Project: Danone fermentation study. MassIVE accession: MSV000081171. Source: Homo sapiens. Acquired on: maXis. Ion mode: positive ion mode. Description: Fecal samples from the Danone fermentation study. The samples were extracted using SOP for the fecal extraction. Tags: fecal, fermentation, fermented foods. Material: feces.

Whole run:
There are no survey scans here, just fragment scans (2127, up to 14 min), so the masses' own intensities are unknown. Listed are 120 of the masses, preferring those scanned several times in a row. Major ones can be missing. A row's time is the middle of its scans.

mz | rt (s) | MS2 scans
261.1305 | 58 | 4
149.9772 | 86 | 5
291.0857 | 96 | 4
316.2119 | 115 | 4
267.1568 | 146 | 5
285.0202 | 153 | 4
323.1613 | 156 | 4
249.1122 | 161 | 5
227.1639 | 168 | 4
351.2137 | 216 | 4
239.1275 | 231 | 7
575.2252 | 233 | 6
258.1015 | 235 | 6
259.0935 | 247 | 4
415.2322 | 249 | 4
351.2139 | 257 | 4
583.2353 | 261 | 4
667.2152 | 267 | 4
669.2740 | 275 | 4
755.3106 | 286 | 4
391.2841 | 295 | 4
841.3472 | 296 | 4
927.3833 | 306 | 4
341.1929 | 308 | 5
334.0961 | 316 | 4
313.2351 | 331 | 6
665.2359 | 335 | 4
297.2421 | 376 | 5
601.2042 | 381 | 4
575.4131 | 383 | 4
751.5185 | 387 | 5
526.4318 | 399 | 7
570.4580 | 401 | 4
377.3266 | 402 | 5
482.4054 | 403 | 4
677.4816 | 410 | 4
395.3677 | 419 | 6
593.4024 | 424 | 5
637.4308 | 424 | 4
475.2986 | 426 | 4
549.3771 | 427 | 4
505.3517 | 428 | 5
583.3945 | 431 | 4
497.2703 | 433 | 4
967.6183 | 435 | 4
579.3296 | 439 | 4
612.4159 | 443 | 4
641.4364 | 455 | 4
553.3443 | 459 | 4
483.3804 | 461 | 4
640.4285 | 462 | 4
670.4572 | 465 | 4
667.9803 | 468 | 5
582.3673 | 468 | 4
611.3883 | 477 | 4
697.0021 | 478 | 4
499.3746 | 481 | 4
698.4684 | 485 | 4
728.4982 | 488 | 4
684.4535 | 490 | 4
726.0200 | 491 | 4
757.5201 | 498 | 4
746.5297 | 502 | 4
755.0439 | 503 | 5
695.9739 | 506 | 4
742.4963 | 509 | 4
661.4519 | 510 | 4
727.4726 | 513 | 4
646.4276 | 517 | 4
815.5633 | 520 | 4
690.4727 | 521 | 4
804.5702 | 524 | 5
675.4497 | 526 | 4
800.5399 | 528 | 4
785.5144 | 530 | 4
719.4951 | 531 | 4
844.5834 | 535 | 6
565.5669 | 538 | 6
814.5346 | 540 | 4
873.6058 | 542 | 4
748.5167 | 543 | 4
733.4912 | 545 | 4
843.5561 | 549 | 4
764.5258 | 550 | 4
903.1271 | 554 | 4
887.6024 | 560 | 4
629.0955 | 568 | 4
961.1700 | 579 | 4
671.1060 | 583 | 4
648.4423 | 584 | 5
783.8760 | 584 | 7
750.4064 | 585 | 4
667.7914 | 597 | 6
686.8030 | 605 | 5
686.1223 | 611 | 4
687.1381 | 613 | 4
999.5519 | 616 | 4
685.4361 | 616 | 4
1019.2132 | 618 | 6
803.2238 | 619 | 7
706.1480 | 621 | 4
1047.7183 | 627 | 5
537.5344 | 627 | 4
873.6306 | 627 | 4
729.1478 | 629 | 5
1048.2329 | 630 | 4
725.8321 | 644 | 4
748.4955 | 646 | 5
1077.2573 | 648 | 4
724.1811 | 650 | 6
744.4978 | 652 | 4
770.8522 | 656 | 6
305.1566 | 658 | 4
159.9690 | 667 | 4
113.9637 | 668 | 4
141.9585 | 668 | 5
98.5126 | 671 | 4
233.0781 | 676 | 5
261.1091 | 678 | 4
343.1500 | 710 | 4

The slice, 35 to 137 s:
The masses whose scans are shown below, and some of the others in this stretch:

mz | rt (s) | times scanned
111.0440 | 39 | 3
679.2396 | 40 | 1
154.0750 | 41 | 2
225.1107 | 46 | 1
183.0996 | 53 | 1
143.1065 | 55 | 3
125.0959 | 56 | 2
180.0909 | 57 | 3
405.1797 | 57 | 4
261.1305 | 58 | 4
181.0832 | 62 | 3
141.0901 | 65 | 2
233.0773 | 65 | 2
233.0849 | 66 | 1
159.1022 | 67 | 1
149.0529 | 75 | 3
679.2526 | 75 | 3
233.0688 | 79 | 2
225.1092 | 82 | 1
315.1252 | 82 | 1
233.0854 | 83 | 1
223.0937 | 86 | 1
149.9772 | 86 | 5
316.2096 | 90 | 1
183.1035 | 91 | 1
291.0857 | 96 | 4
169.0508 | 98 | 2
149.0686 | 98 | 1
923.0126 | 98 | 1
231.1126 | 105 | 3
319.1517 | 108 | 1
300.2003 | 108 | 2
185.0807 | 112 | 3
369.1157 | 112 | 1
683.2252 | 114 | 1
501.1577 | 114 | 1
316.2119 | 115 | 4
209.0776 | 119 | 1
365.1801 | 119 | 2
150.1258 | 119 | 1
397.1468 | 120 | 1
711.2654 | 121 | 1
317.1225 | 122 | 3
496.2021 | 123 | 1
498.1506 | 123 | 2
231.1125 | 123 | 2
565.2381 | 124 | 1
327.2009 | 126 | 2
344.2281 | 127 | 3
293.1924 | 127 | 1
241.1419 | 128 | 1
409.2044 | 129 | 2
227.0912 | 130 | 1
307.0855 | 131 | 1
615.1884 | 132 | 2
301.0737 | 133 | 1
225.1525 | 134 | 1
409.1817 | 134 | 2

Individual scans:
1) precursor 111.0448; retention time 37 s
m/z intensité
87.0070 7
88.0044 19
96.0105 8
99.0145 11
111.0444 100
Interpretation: Tentative composition C6H7O2+. This scan alone may not settle the call.

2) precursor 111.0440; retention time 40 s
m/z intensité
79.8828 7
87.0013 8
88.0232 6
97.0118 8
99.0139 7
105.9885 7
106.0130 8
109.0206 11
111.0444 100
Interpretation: Likely formula C6H6O2 ([M+H]+, ion C6H7O2+).

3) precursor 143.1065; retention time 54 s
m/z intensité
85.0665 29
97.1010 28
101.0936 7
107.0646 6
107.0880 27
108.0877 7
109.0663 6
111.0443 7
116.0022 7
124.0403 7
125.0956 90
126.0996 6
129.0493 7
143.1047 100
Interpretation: Mass differences fit H2O to 125.0956, CH2O2 to 97.1010. By mass alone: 97.1010 C7H13+.

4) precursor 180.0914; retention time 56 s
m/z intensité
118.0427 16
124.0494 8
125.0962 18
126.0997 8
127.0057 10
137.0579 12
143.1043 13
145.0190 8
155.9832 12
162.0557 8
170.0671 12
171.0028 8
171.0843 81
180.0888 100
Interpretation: No confident match or formula.

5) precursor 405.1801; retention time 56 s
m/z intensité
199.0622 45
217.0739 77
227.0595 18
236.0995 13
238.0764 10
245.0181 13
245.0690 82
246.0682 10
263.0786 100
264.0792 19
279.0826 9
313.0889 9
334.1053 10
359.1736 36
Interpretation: Mass differences fit CH2O2 to 359.1736. Tentative composition C24H25N2O4+. This scan alone may not settle the call.

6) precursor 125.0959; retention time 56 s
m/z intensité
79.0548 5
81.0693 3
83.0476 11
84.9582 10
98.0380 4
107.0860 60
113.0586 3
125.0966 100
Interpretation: Mass differences fit H2O to 107.0860. Assigned ions: 107.0860 C8H11+, 79.0548 C6H7+. Likely formula C8H12O ([M+H]+, ion C8H13O+). Likely class: Organooxygen compounds.
Structure candidates for C8H12O [M+H]+, most likely first:
  3,6-dimethylcyclohex-3-en-1-one, CC1=CCC(C)C(=O)C1: 9%
  6-Methyl-3,5-heptadien-2-one, CC(=O)C=CC=C(C)C: 9%
  4,6-dimethylcyclohex-3-en-1-one, CC1=CCC(=O)C(C)C1: 5%
  3,5,5-trimethyl-2-cyclopenten-1-one, CC1=CC(=O)C(C)(C)C1: 3%
  none of these: 74%

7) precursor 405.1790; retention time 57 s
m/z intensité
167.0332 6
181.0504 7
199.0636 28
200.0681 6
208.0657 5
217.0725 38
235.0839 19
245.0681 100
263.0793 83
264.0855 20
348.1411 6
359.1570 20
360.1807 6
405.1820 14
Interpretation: Tentative composition C24H25N2O4+. This scan alone may not settle the call.

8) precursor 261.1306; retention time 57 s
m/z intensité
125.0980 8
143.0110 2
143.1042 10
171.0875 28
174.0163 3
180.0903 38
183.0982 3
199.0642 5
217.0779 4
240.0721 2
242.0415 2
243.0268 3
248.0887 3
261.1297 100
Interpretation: Tentative composition C10H22NaO6+. Another ion of the same compound would help confirm this.

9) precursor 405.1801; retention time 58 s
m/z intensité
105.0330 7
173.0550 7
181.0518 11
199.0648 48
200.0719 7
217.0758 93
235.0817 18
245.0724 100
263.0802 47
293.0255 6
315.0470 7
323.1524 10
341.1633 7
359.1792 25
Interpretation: Tentative composition C24H25N2O4+. This scan alone may not settle the call.

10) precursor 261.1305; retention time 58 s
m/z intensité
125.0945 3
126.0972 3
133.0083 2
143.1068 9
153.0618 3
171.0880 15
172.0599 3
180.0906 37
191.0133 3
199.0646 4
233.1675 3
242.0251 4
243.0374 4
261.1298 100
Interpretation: Tentative composition C10H22NaO6+. Another ion of the same compound would help confirm this.

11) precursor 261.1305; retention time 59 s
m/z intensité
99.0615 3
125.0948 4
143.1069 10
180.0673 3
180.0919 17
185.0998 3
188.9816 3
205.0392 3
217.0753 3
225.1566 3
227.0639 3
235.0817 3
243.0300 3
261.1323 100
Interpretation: Tentative composition C10H22NaO6+. Another ion of the same compound would help confirm this.

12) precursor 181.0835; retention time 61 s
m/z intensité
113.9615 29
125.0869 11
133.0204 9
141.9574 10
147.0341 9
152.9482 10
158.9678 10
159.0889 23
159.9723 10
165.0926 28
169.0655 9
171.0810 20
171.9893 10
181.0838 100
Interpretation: Likely inorganic or metal-containing ion. This scan alone may not settle the call.

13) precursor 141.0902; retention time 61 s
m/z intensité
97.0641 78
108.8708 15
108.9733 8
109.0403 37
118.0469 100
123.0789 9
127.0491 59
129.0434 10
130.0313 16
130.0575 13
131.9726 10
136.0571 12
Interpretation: Tentative composition C8H13O2+. This scan alone may not settle the call. Some main peaks are unassigned, so the spectrum may be mixed.

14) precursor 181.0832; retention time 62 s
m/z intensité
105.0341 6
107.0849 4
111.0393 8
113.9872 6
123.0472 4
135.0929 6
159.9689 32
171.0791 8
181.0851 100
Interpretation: Likely inorganic or metal-containing ion. This scan alone may not settle the call.

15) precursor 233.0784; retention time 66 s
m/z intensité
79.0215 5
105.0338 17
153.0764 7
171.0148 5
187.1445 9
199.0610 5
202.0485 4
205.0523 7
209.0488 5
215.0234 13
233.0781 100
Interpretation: Tentative composition C11H14NaO4+. This scan alone may not settle the call.

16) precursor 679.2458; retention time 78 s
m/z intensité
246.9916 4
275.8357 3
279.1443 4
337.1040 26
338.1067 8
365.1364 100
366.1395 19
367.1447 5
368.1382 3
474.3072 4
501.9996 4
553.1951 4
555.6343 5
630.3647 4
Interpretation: Tentative composition C35H35N8O5S+. This scan alone may not settle the call.
Structure candidates for C35H34N8O5S [M+H]+, most likely first:
  [C-]#[N+]C(=Cc1cc2c(s1)-c1ccc(N(C)CCOC(=O)NCc3ccc(COc4nc(N)nc5nc[nH]c45)cc3)cc1C2(C)C)C(=O)OC: 20%
  COC(=O)C(C#N)=Cc1cc2c(s1)-c1ccc(N(C)CCOC(=O)NCc3ccc(COc4nc(N)nc5nc[nH]c45)cc3)cc1C2(C)C: 9%
  none of these: 71%

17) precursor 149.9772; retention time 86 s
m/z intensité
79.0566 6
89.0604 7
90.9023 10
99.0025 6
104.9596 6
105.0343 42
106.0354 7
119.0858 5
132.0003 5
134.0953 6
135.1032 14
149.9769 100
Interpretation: Unknown.

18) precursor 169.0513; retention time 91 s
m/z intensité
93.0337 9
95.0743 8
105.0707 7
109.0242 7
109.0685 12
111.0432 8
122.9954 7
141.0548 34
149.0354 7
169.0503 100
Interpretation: By mass alone: 141.0548 C7H9O3+, 93.0337 C6H5O+.

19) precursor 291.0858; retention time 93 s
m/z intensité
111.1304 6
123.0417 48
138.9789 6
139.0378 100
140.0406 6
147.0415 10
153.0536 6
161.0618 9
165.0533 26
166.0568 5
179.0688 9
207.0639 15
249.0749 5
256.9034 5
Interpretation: Ion formula C15H15O6+; adduct and structure open. This scan alone may not settle the call.

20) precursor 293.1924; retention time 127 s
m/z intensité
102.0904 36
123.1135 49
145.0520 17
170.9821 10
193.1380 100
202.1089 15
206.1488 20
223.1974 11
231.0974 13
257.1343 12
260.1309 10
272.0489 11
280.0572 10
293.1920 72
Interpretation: Unassigned.

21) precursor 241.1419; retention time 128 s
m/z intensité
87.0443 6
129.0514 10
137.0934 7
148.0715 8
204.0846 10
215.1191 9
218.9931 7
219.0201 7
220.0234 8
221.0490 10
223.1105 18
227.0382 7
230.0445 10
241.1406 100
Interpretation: Tentative composition C11H22NaO4+. This scan alone may not settle the call.

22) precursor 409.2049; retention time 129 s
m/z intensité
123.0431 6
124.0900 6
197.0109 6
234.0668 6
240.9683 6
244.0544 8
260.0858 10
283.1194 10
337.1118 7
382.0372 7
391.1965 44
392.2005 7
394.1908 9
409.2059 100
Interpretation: Candidate ion formulas, none certain: C17H30N4NaO6+, score 0.17.

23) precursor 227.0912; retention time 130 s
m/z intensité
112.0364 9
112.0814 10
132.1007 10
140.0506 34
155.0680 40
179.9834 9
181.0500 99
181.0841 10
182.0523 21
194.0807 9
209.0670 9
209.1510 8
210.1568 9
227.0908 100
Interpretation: Mass differences fit C2H6O to 181.0500. Tentative composition C11H15O5+.

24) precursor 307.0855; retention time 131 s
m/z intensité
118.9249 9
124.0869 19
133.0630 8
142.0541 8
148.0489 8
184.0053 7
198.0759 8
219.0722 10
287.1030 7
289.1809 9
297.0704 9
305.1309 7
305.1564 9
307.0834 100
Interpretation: Unassigned.

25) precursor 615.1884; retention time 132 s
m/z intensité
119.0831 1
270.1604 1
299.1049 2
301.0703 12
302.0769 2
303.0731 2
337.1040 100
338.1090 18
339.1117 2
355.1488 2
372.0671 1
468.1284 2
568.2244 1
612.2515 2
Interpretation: No annotation.

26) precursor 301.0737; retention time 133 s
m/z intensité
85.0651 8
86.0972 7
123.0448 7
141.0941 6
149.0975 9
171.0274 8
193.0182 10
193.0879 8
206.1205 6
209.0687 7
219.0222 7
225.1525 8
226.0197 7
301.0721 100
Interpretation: Tentative composition C16H14ClN2O2+. This scan alone may not settle the call.

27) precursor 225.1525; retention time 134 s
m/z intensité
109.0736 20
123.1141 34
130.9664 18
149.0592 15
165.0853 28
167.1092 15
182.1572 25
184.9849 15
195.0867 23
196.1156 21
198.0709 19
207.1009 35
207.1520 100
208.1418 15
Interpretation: Unknown.

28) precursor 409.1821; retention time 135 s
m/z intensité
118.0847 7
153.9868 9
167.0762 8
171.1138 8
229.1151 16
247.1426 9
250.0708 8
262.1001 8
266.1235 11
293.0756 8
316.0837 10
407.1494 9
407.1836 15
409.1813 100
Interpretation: Ion formula C19H30NaO8+; adduct and structure open. Another ion of the same compound would help confirm this.

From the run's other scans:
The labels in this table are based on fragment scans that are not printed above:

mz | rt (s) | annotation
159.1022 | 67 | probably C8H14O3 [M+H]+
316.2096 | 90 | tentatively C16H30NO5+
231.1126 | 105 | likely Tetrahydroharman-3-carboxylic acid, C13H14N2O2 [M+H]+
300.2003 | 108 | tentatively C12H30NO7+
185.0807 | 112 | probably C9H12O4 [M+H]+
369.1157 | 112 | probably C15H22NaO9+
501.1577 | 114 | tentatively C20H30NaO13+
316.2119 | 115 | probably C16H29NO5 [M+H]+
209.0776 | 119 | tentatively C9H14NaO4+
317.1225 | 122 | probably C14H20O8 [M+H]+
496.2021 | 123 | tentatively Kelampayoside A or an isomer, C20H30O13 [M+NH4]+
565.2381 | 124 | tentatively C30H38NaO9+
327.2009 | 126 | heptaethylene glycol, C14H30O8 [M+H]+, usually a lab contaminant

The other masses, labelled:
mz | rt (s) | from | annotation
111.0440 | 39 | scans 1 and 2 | probably C6H6O2 [M+H]+
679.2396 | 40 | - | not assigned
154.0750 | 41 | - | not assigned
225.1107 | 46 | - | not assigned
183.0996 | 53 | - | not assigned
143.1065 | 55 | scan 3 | not assigned
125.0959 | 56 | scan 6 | probably C8H12O [M+H]+
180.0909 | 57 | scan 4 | not assigned
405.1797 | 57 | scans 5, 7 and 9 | tentatively C24H25N2O4+
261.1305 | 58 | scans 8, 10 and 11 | tentatively C10H22NaO6+
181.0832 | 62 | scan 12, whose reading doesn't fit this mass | not assigned
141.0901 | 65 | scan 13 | tentatively C8H13O2+ (the spectrum may be mixed)
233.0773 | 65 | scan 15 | tentatively C11H14NaO4+
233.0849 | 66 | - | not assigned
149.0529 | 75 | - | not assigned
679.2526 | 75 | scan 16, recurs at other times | tentatively C35H35N8O5S+ (perhaps background, or a peak's tail)
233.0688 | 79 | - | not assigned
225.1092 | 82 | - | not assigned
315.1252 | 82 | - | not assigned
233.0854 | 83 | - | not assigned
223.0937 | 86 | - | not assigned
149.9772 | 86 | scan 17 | not assigned
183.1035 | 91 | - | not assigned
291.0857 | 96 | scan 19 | probably C15H15O6+
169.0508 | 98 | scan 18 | not assigned
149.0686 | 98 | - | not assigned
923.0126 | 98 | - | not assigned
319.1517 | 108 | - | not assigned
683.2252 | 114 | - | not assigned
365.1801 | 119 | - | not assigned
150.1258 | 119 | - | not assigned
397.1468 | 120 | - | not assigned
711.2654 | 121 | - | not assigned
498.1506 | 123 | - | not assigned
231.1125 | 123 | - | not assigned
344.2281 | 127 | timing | probably [M+NH4]+ of the molecule that gives 327.2009 (heptaethylene glycol), usually a lab contaminant
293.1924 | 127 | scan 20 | not assigned
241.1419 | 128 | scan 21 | tentatively C11H22NaO4+
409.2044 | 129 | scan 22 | not assigned
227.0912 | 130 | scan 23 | tentatively C11H15O5+
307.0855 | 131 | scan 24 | not assigned
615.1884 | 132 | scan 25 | not assigned
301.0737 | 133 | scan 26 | tentatively C16H14ClN2O2+
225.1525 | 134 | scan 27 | not assigned
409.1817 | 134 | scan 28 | probably C19H30NaO8+

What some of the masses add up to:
- At 126 s, 2 masses probably come from one molecule, heptaethylene glycol (C14H30O8), usually a lab contaminant: 327.2009 [M+H]+ and 344.2281 [M+NH4]+.